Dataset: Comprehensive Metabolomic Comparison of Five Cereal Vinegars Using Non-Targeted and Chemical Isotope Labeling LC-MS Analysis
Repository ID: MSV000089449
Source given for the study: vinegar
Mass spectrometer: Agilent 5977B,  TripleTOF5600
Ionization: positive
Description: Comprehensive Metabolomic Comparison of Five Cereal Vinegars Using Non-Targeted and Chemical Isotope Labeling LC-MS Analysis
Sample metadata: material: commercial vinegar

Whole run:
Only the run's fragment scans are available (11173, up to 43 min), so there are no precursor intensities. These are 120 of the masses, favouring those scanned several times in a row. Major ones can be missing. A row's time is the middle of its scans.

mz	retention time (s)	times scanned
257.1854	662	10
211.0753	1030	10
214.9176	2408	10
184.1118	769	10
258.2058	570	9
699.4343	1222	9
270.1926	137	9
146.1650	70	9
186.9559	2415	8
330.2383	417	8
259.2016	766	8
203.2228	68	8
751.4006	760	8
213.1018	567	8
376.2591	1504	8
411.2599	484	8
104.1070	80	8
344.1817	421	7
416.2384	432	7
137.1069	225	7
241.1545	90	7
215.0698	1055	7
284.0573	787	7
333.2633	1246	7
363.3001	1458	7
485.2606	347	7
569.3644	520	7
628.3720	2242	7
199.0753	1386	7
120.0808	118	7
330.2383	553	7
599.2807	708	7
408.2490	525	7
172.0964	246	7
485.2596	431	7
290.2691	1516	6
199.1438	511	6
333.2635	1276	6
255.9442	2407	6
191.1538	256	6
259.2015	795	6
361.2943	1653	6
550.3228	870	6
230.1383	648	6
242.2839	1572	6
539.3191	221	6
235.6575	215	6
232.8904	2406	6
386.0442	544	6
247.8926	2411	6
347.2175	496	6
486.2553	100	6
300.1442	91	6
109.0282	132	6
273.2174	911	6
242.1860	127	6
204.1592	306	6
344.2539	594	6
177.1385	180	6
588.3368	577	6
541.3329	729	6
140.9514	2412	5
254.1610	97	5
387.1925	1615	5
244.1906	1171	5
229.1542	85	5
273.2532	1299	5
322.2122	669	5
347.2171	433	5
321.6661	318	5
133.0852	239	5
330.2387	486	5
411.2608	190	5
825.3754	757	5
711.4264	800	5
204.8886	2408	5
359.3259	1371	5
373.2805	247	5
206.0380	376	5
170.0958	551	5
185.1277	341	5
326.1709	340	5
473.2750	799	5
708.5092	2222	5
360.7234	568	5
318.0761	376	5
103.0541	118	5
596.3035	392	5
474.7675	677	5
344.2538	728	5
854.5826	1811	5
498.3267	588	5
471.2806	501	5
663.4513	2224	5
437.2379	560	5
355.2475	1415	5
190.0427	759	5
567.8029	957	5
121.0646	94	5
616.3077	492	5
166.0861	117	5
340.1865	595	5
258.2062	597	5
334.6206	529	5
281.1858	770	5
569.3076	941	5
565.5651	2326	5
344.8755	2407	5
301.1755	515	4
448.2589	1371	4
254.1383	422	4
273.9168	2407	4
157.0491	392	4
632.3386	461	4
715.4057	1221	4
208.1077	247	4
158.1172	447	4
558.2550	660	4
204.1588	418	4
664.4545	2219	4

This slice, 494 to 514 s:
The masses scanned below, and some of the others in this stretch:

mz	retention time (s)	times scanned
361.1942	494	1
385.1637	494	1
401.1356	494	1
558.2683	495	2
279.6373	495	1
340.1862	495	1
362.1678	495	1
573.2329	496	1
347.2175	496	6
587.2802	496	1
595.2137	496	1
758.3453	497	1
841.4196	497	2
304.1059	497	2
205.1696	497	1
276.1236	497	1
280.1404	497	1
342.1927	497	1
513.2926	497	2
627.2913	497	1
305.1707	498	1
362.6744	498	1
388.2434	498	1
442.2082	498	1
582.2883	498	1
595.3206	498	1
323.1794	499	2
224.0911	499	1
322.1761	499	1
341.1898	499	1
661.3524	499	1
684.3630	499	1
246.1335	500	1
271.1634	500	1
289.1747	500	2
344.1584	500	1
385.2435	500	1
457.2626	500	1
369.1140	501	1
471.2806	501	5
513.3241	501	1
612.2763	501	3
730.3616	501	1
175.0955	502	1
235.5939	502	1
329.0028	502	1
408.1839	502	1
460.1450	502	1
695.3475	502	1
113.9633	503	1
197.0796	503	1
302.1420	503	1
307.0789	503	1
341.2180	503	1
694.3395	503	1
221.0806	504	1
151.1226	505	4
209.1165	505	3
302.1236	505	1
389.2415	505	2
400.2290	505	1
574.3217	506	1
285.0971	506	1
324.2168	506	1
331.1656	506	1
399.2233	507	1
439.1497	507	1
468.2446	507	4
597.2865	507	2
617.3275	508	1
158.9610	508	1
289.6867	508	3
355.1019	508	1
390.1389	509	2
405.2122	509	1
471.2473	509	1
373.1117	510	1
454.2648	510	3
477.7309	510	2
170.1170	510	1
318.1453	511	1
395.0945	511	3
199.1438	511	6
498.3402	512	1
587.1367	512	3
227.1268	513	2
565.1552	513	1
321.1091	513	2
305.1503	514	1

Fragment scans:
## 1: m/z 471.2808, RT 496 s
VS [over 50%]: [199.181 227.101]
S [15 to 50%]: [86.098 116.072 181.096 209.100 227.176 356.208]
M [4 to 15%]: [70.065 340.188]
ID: Likely formula C22H38N4O7 ([M+H]+, ion C22H39N4O7+). (p = 0.93).
Peaks:
356.208 C18H30NO6+
340.188 C16H26N3O5+
227.176 C12H23N2O2+
199.181 C11H23N2O+
86.098 C5H12N+
70.065 C4H8N+

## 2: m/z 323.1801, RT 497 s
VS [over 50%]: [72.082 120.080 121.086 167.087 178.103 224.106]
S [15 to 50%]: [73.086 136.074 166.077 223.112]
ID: Likely formula C16H23N3O4 ([M+H]+, ion C16H24N3O4+). The selected precursor is its M+1 isotope peak. (p = 0.71)

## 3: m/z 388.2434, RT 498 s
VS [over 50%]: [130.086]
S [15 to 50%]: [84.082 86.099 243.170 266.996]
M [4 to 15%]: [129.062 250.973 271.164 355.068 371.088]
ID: Composition C18H34N3O6+; not identified further. Another ion of the same compound would help confirm this. (p = 0.97).
Peaks:
271.164 C13H23N2O4+
243.170 C12H23N2O3+
130.086 C6H12NO2+
84.082 C5H10N+

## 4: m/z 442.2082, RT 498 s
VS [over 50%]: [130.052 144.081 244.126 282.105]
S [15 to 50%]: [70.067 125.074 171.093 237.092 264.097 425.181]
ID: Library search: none. Formula: undetermined. Fragments with one fitting formula: 144.081 C10H10N+.

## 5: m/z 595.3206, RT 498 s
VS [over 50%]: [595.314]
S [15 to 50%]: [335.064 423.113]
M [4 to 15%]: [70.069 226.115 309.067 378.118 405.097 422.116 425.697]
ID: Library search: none. Formula: undetermined.

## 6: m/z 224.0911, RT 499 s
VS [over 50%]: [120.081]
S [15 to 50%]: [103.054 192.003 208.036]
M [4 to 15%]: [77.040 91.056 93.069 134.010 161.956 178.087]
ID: Likely formula C11H13NO4 ([M+H]+, ion C11H14NO4+). (p = 0.99). Class: Carboxylic acids and derivatives.
Ranked candidates for C11H13NO4 [M+H]+:
17% 2-[(2-hydroxyacetyl)amino]-3-phenylpropanoic acid, O=C(CO)NC(Cc1ccccc1)C(=O)O
83% other
Peaks:
178.087 C10H12NO2+ (CH2O2 lost)
120.081 C8H10N+
103.054 C8H7+
93.069 C7H9+

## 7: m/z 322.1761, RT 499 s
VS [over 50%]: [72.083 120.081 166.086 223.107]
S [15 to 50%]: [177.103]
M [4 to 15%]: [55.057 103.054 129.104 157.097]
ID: [M+H]+ of C16H23N3O4; probably Val-Gly-Phe, CC(C)C(N)C(=O)NCC(=O)NC(Cc1ccccc1)C(=O)O or a near isomer. (p = 0.71).
Peaks:
223.107 C11H15N2O3+ (C5H9NO lost)
177.103 C10H13N2O+
166.086 C9H12NO2+
157.097 C7H13N2O2+
129.104 C6H13N2O+
120.081 C8H10N+
103.054 C8H7+

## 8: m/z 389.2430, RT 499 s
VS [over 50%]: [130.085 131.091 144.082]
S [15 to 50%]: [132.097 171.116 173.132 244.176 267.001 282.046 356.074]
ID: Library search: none. Formula: undetermined. Fragments with one fitting formula: 144.082 C10H10N+.

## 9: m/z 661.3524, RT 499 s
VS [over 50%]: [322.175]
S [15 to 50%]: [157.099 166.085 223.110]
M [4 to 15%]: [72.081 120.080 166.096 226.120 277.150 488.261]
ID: Tentative composition C32H49N6O9+. Another ion of the same compound would help confirm this. (p = 0.88).
Peaks:
488.261 C22H38N3O9+
277.150 C10H21N4O5+
226.120 C10H16N3O3+
223.110 C14H13N3+•
120.080 C8H10N+
72.081 C4H10N+

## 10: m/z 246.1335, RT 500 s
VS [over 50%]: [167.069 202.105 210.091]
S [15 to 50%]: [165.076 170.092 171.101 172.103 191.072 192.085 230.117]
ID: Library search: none. Formula: undetermined. Mass differences fit C2H5NO2 to 171.101.

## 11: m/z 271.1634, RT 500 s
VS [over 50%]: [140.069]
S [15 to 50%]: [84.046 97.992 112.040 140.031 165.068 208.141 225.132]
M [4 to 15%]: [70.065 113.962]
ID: Tentative composition C13H23N2O4+. Another ion of the same compound would help confirm this.

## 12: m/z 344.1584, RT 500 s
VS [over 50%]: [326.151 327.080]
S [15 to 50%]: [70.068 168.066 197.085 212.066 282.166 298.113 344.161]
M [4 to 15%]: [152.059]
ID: Comes out with scan 7, and together they fit one molecule, C16H23N3O4, as [M+H]+ there and [M+Na]+ here. So this ion is probably C16H23N3NaO4+.

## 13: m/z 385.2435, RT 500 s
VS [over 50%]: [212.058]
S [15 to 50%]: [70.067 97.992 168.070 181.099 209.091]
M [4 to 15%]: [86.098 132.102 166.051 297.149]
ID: Tentative composition C18H33N4O5+. This spectrum alone may not be enough to confirm it. Some main peaks are unassigned, so the spectrum may be mixed.

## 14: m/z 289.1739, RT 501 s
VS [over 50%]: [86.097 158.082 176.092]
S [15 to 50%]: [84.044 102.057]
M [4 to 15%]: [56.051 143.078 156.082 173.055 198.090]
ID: Likely formula C13H24N2O5 ([M+H]+, ion C13H25N2O5+). (p = 0.98).
Ranked candidates for C13H24N2O5 [M+H]+:
13% CCOC(=O)C(CCC(=O)O)NC(=O)C(N)C(C)CC (in silico)
87% other
Peaks:
176.092 C7H14NO4+
173.055 C6H9N2O4+
158.082 C7H12NO3+
86.097 C5H12N+
84.044 C4H6NO+

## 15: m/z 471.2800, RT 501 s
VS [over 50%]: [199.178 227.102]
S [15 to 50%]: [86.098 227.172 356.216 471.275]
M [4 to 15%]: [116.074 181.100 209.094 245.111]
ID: Likely formula C22H38N4O7 ([M+H]+, ion C22H39N4O7+). (p = 0.98).
Peaks:
356.216 C17H30N3O5+
245.111 C5H17N4O7+
227.102 C10H15N2O4+
209.094 C10H13N2O3+

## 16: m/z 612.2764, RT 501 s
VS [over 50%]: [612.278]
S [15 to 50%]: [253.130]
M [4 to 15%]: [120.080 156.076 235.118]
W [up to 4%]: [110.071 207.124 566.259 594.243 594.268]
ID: Likely formula C29H37N7O8 ([M+H]+, ion C29H38N7O8+). (p = 0.97).
Peaks:
612.278 C29H38N7O8+ precursor
594.268 C29H36N7O7+ (H2O lost)
594.243 C29H34N6O8+•
156.076 C6H10N3O2+
110.071 C5H8N3+

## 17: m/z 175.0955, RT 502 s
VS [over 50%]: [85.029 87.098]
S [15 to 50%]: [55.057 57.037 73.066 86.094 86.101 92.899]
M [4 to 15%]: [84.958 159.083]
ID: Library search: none. Formula: undetermined. Fragments with one fitting formula: 85.029 C4H5O2+, 73.066 C4H9O+.

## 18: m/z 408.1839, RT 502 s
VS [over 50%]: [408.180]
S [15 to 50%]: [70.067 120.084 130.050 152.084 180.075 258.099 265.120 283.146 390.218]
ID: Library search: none. Formula: undetermined. Fragments with one fitting formula: 130.050 C5H8NO3+.

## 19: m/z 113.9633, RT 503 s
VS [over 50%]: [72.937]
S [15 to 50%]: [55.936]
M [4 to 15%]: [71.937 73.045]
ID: Likely inorganic or metal-containing ion. (p = 0.80)

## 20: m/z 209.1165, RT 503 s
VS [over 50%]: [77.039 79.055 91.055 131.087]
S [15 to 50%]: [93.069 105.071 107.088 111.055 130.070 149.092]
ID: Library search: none. Formula candidates: C12H17O3+ 0.65. Under C12H17O3+: assigned product ions: 131.087 C10H11+, 105.071 C8H9+, 93.069 C7H9+, 91.055 C7H7+, 79.055 C6H7+, 77.039 C6H5+.

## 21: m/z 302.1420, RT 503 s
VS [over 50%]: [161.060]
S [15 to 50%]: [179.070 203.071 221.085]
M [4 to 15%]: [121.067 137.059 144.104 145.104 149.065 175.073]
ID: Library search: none. Formula candidates: C14H24NO4S+ 0.32.

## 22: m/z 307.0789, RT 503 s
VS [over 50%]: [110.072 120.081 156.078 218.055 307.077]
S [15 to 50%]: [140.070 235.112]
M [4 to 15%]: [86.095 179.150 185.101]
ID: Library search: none. Formula: undetermined. Fragments with one fitting formula: 120.081 C8H10N+. Possible markers: 120.081 (phenylalanine immonium).

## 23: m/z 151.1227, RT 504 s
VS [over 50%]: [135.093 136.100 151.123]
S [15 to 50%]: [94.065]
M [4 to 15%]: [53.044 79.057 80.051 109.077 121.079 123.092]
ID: Tentatively 2-ethyl-3,5,6-trimethylpyrazine, CCc1nc(C)c(C)nc1C (C9H14N2, [M+H]+). (p = 0.57). Class: Diazines.
Ranked candidates for C9H14N2 [M+H]+:
57% 2-ethyl-3,5,6-trimethylpyrazine, CCc1nc(C)c(C)nc1C
6% Diethylmethyl pyrazine, CCc1ncc(C)nc1CC
37% other
Peaks:
151.123 C9H15N2+ precursor
136.100 C8H12N2+•
135.093 C8H11N2+ (CH4 lost)
123.092 C7H11N2+ (C2H4 lost)
109.077 C6H9N2+ (C3H6 lost)
94.065 C6H8N+ (C3H7N lost)

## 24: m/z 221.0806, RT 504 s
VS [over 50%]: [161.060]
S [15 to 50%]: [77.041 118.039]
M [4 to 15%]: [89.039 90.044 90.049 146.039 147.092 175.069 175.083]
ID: Likely formula C12H12O4 ([M+H]+, ion C12H13O4+). (p = 0.78).
Peaks:
161.060 C10H9O2+ (C2H4O2 lost)
89.039 C7H5+

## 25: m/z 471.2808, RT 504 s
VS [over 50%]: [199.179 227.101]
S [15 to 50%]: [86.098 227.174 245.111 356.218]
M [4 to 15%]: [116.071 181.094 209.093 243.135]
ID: Likely formula C22H38N4O7 ([M+H]+, ion C22H39N4O7+). (p = 0.99).
Peaks:
356.218 C17H30N3O5+
243.135 C11H19N2O4+
209.093 C10H13N2O3+
181.094 C4H13N4O4+
116.071 C5H10NO2+
86.098 C5H12N+

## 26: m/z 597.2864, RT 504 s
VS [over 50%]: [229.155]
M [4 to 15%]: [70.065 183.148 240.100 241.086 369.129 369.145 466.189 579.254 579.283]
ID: Likely formula C26H40N6O10 ([M+H]+, ion C26H41N6O10+). (p = 0.91).
Ranked candidates for C26H40N6O10 [M+H]+:
11% CCC(C)C(NC(=O)C1CCCN1C(=O)C(CCC(N)=O)NC(=O)C(CCC(=O)O)NC(=O)C1CCC(=O)N1)C(=O)O (in silico)
3% CC(C)CC(NC(=O)C1CCCN1C(=O)C(CCC(N)=O)NC(=O)C(CCC(=O)O)NC(=O)C1CCC(=O)N1)C(=O)O (in silico)
86% other
Peaks:
369.129 C16H21N2O8+
241.086 C15H13O3+
229.155 C11H21N2O3+
70.065 C4H8N+

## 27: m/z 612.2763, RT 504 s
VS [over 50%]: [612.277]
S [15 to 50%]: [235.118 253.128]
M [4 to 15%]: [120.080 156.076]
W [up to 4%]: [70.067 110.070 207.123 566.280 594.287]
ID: Likely formula C29H37N7O8 ([M+H]+, ion C29H38N7O8+). (p = 0.97).
Peaks:
612.277 C29H38N7O8+ precursor
253.128 C10H21O7+
156.076 C6H10N3O2+
120.080 C8H10N+

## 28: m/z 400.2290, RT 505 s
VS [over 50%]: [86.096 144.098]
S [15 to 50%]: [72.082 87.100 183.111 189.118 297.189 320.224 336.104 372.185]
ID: Tentative composition C18H31N4O6+. The selected precursor is its M+1 isotope peak.

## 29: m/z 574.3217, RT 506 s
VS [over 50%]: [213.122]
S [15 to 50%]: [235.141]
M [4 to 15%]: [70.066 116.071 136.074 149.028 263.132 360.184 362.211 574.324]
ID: Likely formula C29H43N5O7 ([M+H]+, ion C29H44N5O7+). (p = 0.96).
Peaks:
574.324 C29H44N5O7+ precursor
362.211 C24H28NO2+
360.184 C20H26NO5+
263.132 C18H17NO+•
235.141 C8H19N4O4+
213.122 C8H15N5O2+•
116.071 C5H10NO2+
70.066 C4H8N+

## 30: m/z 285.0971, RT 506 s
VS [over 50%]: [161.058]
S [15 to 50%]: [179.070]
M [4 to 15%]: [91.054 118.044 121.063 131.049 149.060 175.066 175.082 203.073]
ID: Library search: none. Formula candidates: C14H13N4O3+ 0.33. Fragments with one fitting formula: 91.054 C7H7+.

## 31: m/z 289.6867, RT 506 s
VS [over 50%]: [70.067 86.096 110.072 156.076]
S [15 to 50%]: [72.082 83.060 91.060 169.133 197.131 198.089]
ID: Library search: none. Formula: undetermined. Fragments with one fitting formula: 86.096 C5H12N+, 83.060 C4H7N2+, 72.082 C4H10N+. Possible markers: 86.096 (leucine or isoleucine immonium).

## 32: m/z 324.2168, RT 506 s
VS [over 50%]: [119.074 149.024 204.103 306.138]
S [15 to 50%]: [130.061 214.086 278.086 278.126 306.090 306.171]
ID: Tentative composition C18H30NO4+. Some main peaks are unassigned, so the spectrum may be mixed.

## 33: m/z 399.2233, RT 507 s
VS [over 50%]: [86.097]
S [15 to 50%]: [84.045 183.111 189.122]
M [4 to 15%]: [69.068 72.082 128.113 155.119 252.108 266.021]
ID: Likely formula C18H30N4O6 ([M+H]+, ion C18H31N4O6+). (p = 0.84). Class: Polypeptides.
Peaks:
189.122 C8H17N2O3+
155.119 C8H15N2O+
86.097 C5H12N+
84.045 C4H6NO+
72.082 C4H10N+

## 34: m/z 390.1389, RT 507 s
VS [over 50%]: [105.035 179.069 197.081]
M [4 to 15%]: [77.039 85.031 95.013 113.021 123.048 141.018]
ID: Likely formula C16H20O10 ([M+NH4]+, ion C16H24NO10+). (p = 0.98). Class: Organooxygen compounds.
Peaks:
197.081 C10H13O4+
141.018 C6H5O4+
105.035 C7H5O+
95.013 C5H3O2+
77.039 C6H5+

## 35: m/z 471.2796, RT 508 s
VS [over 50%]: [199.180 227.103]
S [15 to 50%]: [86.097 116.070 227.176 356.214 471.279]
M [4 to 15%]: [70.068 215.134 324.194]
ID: Likely formula C22H38N4O7 ([M+H]+, ion C22H39N4O7+). (p = 0.98).
Peaks:
471.279 C22H39N4O7+ precursor
227.176 C12H23N2O2+
227.103 C10H15N2O4+
199.180 C11H23N2O+
116.070 C5H10NO2+
86.097 C5H12N+

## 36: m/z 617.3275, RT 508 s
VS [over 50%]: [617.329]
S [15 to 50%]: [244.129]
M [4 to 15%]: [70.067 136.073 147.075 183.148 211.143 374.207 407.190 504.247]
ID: Likely formula C30H44N6O8 ([M+H]+, ion C30H45N6O8+). (p = 1.00). Class: Polypeptides.
Peaks:
617.329 C30H45N6O8+ precursor
407.190 C14H27N6O8+
374.207 C20H28N3O4+
244.129 C10H18N3O4+
211.143 C9H17N5O+•

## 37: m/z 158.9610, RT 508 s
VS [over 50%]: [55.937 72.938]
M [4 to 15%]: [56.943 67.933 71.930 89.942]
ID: Likely inorganic or metal-containing ion. (p = 0.80)

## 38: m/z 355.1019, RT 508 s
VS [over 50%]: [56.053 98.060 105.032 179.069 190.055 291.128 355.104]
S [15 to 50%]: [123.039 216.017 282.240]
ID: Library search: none. Formula: undetermined.

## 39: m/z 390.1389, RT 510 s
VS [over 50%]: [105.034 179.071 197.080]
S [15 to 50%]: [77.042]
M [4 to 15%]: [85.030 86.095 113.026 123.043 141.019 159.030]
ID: Likely formula C16H20O10 ([M+NH4]+, ion C16H24NO10+). (p = 0.97).
Peaks:
197.080 C10H13O4+
179.071 C10H11O3+
141.019 C6H5O4+
123.043 C7H7O2+
105.034 C7H5O+

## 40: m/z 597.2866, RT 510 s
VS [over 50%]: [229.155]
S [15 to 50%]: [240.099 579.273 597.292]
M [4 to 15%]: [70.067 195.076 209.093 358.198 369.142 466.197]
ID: Likely formula C26H40N6O10 ([M+H]+, ion C26H41N6O10+). A better scan would help confirm this. (p = 0.90).
Ranked candidates for C26H40N6O10 [M+H]+:
10% CCC(C)C(NC(=O)C1CCCN1C(=O)C(CCC(N)=O)NC(=O)C(CCC(=O)O)NC(=O)C1CCC(=O)N1)C(=O)O (in silico)
90% other
Peaks:
597.292 C26H41N6O10+ precursor
369.142 C15H21N4O7+
358.198 C16H28N3O6+
240.099 C10H14N3O4+
229.155 C11H21N2O3+
209.093 C10H13N2O3+
195.076 C9H11N2O3+

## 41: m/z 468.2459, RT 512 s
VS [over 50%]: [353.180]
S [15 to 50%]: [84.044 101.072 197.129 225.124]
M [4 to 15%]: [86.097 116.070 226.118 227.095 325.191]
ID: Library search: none. Formula: undetermined. Fragments with one fitting formula: 116.070 C5H10NO2+, 101.072 C4H9N2O+, 86.097 C5H12N+.

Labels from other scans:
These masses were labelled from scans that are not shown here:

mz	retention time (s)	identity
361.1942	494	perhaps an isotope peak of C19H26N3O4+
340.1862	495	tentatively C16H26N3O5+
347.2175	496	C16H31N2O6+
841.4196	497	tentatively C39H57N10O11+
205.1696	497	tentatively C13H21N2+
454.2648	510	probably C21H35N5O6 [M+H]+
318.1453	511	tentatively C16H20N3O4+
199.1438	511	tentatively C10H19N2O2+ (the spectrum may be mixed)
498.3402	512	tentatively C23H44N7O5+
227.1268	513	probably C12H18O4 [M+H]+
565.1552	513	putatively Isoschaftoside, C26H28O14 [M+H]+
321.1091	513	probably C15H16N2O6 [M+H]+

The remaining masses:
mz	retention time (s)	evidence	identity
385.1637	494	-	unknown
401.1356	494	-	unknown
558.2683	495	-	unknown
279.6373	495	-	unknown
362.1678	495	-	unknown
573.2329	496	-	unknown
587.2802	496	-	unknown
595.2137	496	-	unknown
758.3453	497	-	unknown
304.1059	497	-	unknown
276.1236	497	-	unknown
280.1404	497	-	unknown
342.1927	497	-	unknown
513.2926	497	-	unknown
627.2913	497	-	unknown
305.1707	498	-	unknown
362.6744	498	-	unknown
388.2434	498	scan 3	probably C18H34N3O6+
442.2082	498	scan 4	unknown
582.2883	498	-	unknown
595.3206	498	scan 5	unknown
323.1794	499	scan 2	perhaps an isotope peak of C16H24N3O4+
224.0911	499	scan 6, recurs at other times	probably C11H13NO4 [M+H]+ (perhaps background, or a peak's tail)
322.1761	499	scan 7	likely Val-Gly-Phe or an isomer, C16H23N3O4 [M+H]+
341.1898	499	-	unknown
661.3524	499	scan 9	tentatively C32H49N6O9+
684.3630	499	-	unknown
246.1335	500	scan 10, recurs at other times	unknown (perhaps background, or a peak's tail)
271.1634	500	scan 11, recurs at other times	tentatively C13H23N2O4+ (perhaps background, or a peak's tail)
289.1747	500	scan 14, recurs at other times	probably C13H24N2O5 [M+H]+ (perhaps background, or a peak's tail)
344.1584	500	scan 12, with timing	probably [M+Na]+ of the molecule that gives 322.1761 (likely Val-Gly-Phe or an isomer)
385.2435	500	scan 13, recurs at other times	tentatively C18H33N4O5+ (the spectrum may be mixed) (perhaps background, or a peak's tail)
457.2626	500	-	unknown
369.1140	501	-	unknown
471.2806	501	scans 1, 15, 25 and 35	probably C22H38N4O7 [M+H]+
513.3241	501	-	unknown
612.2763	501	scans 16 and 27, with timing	probably C29H37N7O8 [M+H]+, though it may just be [M+K]+ of the molecule that gives 574.3217 (C29H43N5O7)
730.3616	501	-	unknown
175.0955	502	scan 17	unknown
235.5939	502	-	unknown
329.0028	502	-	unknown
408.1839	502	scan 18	unknown
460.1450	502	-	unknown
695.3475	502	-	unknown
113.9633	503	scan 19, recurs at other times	probably an inorganic or metal-containing ion (perhaps background, or a peak's tail)
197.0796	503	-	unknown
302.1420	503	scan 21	unknown
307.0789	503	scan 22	unknown
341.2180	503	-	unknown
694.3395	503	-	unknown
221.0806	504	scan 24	probably C12H12O4 [M+H]+
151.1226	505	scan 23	tentatively 2-ethyl-3,5,6-trimethylpyrazine, C9H14N2 [M+H]+
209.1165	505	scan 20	unknown
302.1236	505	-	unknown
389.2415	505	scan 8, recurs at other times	unknown (perhaps background, or a peak's tail)
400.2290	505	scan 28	perhaps an isotope peak of C18H31N4O6+
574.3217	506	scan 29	probably C29H43N5O7 [M+H]+
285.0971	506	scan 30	unknown
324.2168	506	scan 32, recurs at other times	tentatively C18H30NO4+ (the spectrum may be mixed) (perhaps background, or a peak's tail)
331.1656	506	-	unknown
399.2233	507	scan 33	probably C18H30N4O6 [M+H]+
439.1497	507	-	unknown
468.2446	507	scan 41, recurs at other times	unknown (perhaps background, or a peak's tail)
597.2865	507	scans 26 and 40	probably C26H40N6O10 [M+H]+
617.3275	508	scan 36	probably C30H44N6O8 [M+H]+
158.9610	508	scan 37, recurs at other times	probably an inorganic or metal-containing ion (perhaps background, or a peak's tail)
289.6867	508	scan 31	unknown
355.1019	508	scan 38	unknown
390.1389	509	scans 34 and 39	probably C16H20O10 [M+NH4]+
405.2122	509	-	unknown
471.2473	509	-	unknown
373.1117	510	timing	probably [M+H]+ of the molecule that gives 390.1389 (C16H20O10)
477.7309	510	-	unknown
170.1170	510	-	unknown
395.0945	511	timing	probably [M+Na]+ of the molecule that gives 390.1389 (C16H20O10)
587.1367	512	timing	probably [M+Na]+ of the molecule that gives 565.1552 (putatively Isoschaftoside)
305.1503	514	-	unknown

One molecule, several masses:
- At 499 s, 2 masses probably come from one molecule, likely Val-Gly-Phe or an isomer (C16H23N3O4): 322.1761 [M+H]+ and 344.1584 [M+Na]+.
- At 509 s, 3 masses probably come from one molecule, C16H20O10: 390.1389 [M+NH4]+, 373.1117 [M+H]+ and 395.0945 [M+Na]+.
- At 513 s, 2 masses probably come from one molecule, putatively Isoschaftoside (C26H28O14): 565.1552 [M+H]+ and 587.1367 [M+Na]+.